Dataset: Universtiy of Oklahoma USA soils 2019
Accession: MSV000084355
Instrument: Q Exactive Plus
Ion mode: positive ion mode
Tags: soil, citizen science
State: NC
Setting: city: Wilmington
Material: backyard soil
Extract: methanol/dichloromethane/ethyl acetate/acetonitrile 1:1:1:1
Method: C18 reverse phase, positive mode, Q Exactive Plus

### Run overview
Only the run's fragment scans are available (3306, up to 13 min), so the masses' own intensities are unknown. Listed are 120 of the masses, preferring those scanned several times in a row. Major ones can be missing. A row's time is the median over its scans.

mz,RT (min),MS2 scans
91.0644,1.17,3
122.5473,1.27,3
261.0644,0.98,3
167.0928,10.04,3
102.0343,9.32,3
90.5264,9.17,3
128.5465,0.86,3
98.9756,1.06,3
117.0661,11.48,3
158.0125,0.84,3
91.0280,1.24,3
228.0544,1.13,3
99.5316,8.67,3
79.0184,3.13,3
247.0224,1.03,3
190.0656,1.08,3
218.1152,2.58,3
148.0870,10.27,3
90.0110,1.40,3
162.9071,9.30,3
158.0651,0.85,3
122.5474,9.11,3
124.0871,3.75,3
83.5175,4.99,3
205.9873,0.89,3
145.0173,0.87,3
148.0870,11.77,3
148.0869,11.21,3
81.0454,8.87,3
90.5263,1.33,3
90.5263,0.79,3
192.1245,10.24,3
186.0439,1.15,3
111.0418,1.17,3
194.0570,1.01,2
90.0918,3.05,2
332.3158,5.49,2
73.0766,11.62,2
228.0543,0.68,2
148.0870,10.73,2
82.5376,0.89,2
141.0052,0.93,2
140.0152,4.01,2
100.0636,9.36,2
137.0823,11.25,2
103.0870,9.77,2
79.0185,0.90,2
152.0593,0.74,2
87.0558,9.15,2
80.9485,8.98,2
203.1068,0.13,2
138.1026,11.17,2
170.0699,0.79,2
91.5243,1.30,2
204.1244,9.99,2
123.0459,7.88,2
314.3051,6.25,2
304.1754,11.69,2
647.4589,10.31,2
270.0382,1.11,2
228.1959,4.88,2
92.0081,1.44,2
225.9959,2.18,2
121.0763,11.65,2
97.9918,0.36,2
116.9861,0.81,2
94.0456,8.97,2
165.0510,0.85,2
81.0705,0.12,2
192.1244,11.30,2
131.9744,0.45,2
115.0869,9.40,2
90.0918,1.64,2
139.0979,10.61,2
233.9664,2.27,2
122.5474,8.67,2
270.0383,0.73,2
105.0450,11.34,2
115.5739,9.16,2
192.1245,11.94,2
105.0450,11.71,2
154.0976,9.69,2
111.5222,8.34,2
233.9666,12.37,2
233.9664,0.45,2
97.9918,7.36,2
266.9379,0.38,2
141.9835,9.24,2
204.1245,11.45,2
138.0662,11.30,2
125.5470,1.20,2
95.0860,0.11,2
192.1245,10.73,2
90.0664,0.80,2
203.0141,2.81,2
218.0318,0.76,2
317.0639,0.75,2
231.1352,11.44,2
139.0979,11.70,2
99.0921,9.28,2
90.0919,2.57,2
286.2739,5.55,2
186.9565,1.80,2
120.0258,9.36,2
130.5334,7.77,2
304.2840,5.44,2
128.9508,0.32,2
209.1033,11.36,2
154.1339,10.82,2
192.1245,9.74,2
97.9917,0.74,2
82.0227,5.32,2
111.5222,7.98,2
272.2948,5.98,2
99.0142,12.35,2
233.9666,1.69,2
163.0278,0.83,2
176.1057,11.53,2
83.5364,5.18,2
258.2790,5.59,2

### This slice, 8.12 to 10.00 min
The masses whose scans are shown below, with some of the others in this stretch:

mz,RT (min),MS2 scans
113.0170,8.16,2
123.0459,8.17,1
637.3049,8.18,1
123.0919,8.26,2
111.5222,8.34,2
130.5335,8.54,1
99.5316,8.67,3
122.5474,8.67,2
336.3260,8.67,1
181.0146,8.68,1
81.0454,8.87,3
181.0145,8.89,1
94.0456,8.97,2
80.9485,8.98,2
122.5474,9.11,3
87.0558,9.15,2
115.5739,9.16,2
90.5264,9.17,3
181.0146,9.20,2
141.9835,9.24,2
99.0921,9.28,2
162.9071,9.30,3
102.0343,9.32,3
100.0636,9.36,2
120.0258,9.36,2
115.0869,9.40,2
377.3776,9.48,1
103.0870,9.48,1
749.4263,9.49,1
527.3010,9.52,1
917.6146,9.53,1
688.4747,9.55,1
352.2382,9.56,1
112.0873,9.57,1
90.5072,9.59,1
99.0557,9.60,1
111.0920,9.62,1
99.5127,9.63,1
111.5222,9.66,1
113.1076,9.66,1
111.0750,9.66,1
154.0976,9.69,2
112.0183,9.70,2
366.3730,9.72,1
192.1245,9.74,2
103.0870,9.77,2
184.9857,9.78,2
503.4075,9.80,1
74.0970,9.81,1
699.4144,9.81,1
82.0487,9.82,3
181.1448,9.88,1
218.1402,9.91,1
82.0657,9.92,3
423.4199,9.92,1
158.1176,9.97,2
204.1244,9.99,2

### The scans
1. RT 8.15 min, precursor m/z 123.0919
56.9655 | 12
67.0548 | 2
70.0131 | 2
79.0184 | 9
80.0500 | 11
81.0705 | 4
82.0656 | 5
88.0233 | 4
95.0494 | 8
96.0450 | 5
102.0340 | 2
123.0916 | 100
Composition C7H11N2+; not identified further. A better scan would help confirm this.

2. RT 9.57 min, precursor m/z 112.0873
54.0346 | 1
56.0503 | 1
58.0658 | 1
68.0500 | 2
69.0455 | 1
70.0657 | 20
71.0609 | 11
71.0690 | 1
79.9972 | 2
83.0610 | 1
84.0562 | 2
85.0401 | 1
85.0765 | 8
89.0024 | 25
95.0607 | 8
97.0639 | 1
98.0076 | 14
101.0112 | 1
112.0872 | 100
Composition C5H10N3+; not identified further. Confidence 1.00. Class: Azoles.
Peak assignments: 54.0346 = C3H4N+ loss of C2H6N2; 58.0658 = C3H8N+ loss of C2H2N2; 68.0500 = C4H6N+ loss of CH4N2; 69.0455 = C3H5N2+ loss of C2H5N; 70.0657 = C4H8N+ loss of CH2N2; 71.0609 = C3H7N2+ loss of C2H3N; 83.0610 = C4H7N2+ loss of CH3N; 84.0562 = C3H6N3+ loss of C2H4; 85.0765 = C4H9N2+ loss of HCN; 95.0607 = C5H7N2+ loss of NH3; 112.0872 = C5H10N3+ (precursor)

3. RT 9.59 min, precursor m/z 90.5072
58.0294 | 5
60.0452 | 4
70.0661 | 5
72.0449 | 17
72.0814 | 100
No confident match or formula.

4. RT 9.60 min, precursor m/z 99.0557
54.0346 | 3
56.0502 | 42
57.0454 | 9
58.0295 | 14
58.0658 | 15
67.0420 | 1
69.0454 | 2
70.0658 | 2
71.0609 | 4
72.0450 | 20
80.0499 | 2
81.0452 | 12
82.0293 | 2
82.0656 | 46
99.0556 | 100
Composition C4H7N2O+; not identified further. Confidence 0.99.
Peak assignments: 54.0346 = C3H4N+ loss of CH3NO; 56.0502 = C3H6N+ loss of HNCO; 57.0454 = C2H5N2+ loss of C2H2O; 58.0295 = C2H4NO+ loss of C2H3N; 69.0454 = C3H5N2+ loss of CH2O; 71.0609 = C3H7N2+ loss of CO; 72.0450 = C3H6NO+ loss of HCN; 81.0452 = C4H5N2+ loss of H2O; 99.0556 = C4H7N2O+ (precursor)

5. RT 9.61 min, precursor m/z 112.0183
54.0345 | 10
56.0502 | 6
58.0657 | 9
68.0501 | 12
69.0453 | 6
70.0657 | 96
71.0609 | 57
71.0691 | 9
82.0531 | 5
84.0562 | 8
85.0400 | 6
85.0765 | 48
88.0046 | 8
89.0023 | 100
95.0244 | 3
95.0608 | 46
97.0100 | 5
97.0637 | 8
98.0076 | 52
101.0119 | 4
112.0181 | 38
No annotation.

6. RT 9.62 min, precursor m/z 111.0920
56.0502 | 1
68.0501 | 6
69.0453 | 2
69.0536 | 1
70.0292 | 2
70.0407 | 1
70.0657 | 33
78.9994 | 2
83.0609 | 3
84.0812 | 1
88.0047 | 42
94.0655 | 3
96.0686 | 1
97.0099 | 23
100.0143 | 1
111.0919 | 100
Composition C6H11N2+; not identified further.

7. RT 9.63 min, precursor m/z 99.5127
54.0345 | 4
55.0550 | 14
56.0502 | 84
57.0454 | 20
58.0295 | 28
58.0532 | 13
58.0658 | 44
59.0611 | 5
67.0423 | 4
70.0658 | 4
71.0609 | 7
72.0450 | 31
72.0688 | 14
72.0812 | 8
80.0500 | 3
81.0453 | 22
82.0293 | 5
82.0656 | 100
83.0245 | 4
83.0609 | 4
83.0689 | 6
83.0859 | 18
No confident match or formula.

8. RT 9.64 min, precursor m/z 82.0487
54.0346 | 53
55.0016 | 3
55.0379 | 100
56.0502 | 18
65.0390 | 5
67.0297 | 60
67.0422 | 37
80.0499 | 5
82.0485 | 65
Neutral losses: HCN to 55.0379.

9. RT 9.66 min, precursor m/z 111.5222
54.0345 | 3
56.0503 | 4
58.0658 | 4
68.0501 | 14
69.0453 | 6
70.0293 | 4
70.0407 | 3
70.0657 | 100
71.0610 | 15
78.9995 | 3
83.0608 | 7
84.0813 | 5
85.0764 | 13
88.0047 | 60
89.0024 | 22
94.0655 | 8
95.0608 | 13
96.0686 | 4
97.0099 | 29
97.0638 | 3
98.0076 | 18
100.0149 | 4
Not annotated.

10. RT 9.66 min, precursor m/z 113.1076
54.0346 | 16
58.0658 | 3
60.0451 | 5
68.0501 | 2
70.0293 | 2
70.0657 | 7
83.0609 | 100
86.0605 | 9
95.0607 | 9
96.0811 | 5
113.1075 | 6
Likely formula C6H12N2 ([M+H]+, ion C6H13N2+). Confidence 0.86.
Peak assignments: 54.0346 = C3H4N+ loss of C3H9N; 70.0657 = C4H8N+ loss of C2H5N; 83.0609 = C4H7N2+ loss of C2H6; 96.0811 = C6H10N+ loss of NH3; 113.1075 = C6H13N2+ (precursor)

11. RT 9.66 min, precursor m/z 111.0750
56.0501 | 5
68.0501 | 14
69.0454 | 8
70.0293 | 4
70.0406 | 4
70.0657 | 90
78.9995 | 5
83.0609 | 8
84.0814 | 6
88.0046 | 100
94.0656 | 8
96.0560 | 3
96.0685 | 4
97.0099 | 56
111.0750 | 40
Unknown.

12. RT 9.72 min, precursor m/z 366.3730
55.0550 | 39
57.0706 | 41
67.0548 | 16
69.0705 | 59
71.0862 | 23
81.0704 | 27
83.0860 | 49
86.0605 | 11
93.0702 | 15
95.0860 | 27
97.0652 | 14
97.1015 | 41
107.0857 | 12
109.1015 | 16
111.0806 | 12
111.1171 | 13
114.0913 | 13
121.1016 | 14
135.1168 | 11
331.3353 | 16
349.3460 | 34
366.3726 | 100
Likely formula C24H47NO ([M+H]+, ion C24H48NO+). Confidence 0.95. Class: Fatty Acyls.
Peak assignments: 55.0550 = C4H7+; 57.0706 = C4H9+; 67.0548 = C5H7+; 69.0705 = C5H9+; 71.0862 = C5H11+; 81.0704 = C6H9+; 83.0860 = C6H11+; 86.0605 = C4H8NO+; 93.0702 = C7H9+; 95.0860 = C7H11+; 97.0652 = C6H9O+; 97.1015 = C7H13+; 107.0857 = C8H11+; 109.1015 = C8H13+; 111.0806 = C7H11O+; 111.1171 = C8H15+; 114.0913 = C6H12NO+; 121.1016 = C9H13+; 135.1168 = C10H15+; 331.3353 = C24H43+ loss of H2O + NH3; 349.3460 = C24H45O+ loss of NH3; 366.3726 = C24H48NO+ (precursor)

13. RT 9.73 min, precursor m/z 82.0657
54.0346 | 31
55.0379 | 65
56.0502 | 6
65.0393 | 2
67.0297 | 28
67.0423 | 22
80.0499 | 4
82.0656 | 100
Likely formula C5H7N ([M+H]+, ion C5H8N+).

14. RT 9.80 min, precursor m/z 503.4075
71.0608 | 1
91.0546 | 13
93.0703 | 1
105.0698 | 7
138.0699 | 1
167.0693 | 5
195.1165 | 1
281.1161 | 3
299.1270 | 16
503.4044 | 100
Low-mass fragments fit 105.0698 C8H9+, 93.0703 C7H9+, 91.0546 C7H7+, 71.0608 C3H7N2+.

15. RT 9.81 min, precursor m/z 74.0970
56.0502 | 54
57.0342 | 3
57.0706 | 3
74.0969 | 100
Tentative composition C4H12N+.

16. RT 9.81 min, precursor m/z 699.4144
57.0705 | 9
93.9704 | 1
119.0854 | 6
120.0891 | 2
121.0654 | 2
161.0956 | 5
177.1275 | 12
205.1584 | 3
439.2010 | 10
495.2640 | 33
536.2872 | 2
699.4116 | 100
Low-mass fragments fit 121.0654 C8H9O+, 119.0854 C9H11+, 57.0705 C4H9+.

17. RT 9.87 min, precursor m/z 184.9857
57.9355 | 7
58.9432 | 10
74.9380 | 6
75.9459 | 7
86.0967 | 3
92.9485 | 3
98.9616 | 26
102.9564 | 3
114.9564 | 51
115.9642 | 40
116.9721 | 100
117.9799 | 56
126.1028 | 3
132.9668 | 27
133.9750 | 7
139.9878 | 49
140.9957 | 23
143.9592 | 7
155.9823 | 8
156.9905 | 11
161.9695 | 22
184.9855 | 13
Reads as inorganic or metal-containing ion. Confidence 0.80.

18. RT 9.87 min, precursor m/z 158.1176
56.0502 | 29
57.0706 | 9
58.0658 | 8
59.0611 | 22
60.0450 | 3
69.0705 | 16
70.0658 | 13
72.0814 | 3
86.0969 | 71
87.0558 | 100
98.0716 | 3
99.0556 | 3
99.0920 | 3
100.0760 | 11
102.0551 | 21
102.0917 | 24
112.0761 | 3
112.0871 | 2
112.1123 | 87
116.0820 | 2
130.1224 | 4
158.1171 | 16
Likely formula C8H15NO2 ([M+H]+, ion C8H16NO2+). Confidence 0.85.
Possible structures for C8H15NO2 [M+H]+ (probability): 0.13 2-(ethenylamino)-4-methylpentanoic acid, C=CNC(CC(C)C)C(=O)O; 0.04 2-methyl-4-(2-methylpropyl)-1,3-oxazolidin-5-one, CC(C)CC1NC(C)OC1=O; 0.83 other
Peak assignments: 56.0502 = C3H6N+ loss of C5H10O2; 57.0706 = C4H9+ loss of C4H7NO2; 58.0658 = C3H8N+ loss of C5H8O2; 69.0705 = C5H9+ loss of C3H7NO2; 70.0658 = C4H8N+ loss of C4H8O2; 86.0969 = C5H12N+ loss of C3H4O2; 100.0760 = C5H10NO+ loss of C3H6O; 102.0551 = C4H8NO2+ loss of C4H8; 102.0917 = C5H12NO+ loss of C3H4O; 112.1123 = C7H14N+ loss of CH2O2; 130.1224 = C7H16NO+ loss of CO; 158.1171 = C8H16NO2+ (precursor)

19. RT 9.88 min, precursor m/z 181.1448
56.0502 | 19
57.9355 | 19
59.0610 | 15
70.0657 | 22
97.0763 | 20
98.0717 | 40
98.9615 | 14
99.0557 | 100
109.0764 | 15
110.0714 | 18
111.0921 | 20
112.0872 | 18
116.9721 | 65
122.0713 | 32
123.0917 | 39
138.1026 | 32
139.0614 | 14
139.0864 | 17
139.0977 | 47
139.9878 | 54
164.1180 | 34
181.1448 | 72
Tentative composition C9H17N4+. Confidence 0.68.
Peak assignments: 56.0502 = C3H6N+ loss of C6H11N3; 59.0610 = C2H7N2+ loss of C7H10N2; 70.0657 = C4H8N+ loss of C5H9N3; 97.0763 = C5H9N2+ loss of C4H8N2; 98.0717 = C4H8N3+ loss of C5H9N; 109.0764 = C6H9N2+ loss of C3H8N2; 110.0714 = C5H8N3+ loss of C4H9N; 111.0921 = C6H11N2+ loss of C3H6N2; 112.0872 = C5H10N3+ loss of C4H7N; 122.0713 = C6H8N3+ loss of C3H9N; 123.0917 = C7H11N2+ loss of C2H6N2; 138.1026 = C7H12N3+ loss of C2H5N; 139.0977 = C6H11N4+ loss of C3H6; 164.1180 = C9H14N3+ loss of NH3; 181.1448 = C9H17N4+ (precursor)

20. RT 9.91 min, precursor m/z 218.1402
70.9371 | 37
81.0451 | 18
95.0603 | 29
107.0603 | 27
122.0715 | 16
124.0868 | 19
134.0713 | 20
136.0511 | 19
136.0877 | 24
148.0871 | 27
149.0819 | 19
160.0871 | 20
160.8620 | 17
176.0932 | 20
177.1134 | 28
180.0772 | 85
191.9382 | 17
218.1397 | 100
Composition C11H16N5+; not identified further. A better scan would help confirm this. Confidence 0.91.
Peak assignments: 81.0451 = C4H5N2+ loss of C7H11N3; 95.0603 = C5H7N2+ loss of C6H9N3; 107.0603 = C6H7N2+ loss of C5H9N3; 122.0715 = C6H8N3+ loss of C5H8N2; 124.0868 = C6H10N3+ loss of C5H6N2; 134.0713 = C7H8N3+ loss of C4H8N2; 136.0877 = C7H10N3+ loss of C4H6N2; 148.0871 = C8H10N3+ loss of C3H6N2; 149.0819 = C7H9N4+ loss of C4H7N; 160.0871 = C9H10N3+ loss of C2H6N2; 176.0932 = C8H10N5+ loss of C3H6; 218.1397 = C11H16N5+ (precursor)

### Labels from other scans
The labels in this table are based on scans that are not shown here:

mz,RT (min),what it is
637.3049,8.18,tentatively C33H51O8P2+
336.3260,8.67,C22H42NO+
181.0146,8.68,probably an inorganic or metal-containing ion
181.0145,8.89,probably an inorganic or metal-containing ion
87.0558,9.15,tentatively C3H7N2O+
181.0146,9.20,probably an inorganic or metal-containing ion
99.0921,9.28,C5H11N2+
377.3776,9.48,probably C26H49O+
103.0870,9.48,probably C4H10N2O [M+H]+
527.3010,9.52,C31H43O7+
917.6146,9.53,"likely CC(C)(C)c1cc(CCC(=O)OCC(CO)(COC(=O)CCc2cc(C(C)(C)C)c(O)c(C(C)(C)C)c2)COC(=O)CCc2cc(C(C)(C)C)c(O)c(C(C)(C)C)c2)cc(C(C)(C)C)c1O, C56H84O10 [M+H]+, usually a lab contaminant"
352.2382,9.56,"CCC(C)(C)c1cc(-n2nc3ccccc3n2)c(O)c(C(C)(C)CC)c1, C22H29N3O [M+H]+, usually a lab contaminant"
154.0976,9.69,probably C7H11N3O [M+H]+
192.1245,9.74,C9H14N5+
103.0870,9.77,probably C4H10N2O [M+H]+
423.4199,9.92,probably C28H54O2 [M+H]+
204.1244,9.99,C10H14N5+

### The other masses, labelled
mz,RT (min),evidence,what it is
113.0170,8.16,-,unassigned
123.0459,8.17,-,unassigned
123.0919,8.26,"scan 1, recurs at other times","probably C7H11N2+ (perhaps background, or a peak's tail)"
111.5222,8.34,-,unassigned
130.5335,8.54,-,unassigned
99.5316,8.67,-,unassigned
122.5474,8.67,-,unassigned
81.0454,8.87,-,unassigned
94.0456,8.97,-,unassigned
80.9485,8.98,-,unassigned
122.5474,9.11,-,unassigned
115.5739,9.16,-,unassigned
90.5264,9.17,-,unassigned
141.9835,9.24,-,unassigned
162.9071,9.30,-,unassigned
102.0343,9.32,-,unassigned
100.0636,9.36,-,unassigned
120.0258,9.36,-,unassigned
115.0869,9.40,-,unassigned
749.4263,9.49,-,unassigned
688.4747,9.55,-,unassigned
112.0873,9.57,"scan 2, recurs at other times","C5H10N3+ (perhaps background, or a peak's tail)"
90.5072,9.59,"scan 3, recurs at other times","unassigned (perhaps background, or a peak's tail)"
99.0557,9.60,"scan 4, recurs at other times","C4H7N2O+ (perhaps background, or a peak's tail)"
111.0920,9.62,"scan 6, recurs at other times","probably C6H11N2+ (perhaps background, or a peak's tail)"
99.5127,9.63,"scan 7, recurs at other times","unassigned (perhaps background, or a peak's tail)"
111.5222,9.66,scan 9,unassigned
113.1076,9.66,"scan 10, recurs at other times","probably C6H12N2 [M+H]+ (perhaps background, or a peak's tail)"
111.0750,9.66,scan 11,unassigned
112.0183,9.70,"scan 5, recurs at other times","unassigned (perhaps background, or a peak's tail)"
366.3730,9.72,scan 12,probably C24H47NO [M+H]+
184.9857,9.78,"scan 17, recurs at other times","probably an inorganic or metal-containing ion (perhaps background, or a peak's tail)"
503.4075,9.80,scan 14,unassigned
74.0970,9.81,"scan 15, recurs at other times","tentatively C4H12N+ (perhaps background, or a peak's tail)"
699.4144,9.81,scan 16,unassigned
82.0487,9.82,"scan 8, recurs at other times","unassigned (perhaps background, or a peak's tail)"
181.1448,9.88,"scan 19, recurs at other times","tentatively C9H17N4+ (perhaps background, or a peak's tail)"
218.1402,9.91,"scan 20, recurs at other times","probably C11H16N5+ (perhaps background, or a peak's tail)"
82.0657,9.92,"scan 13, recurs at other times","probably C5H7N [M+H]+ (perhaps background, or a peak's tail)"
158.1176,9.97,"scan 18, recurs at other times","probably C8H15NO2 [M+H]+ (perhaps background, or a peak's tail)"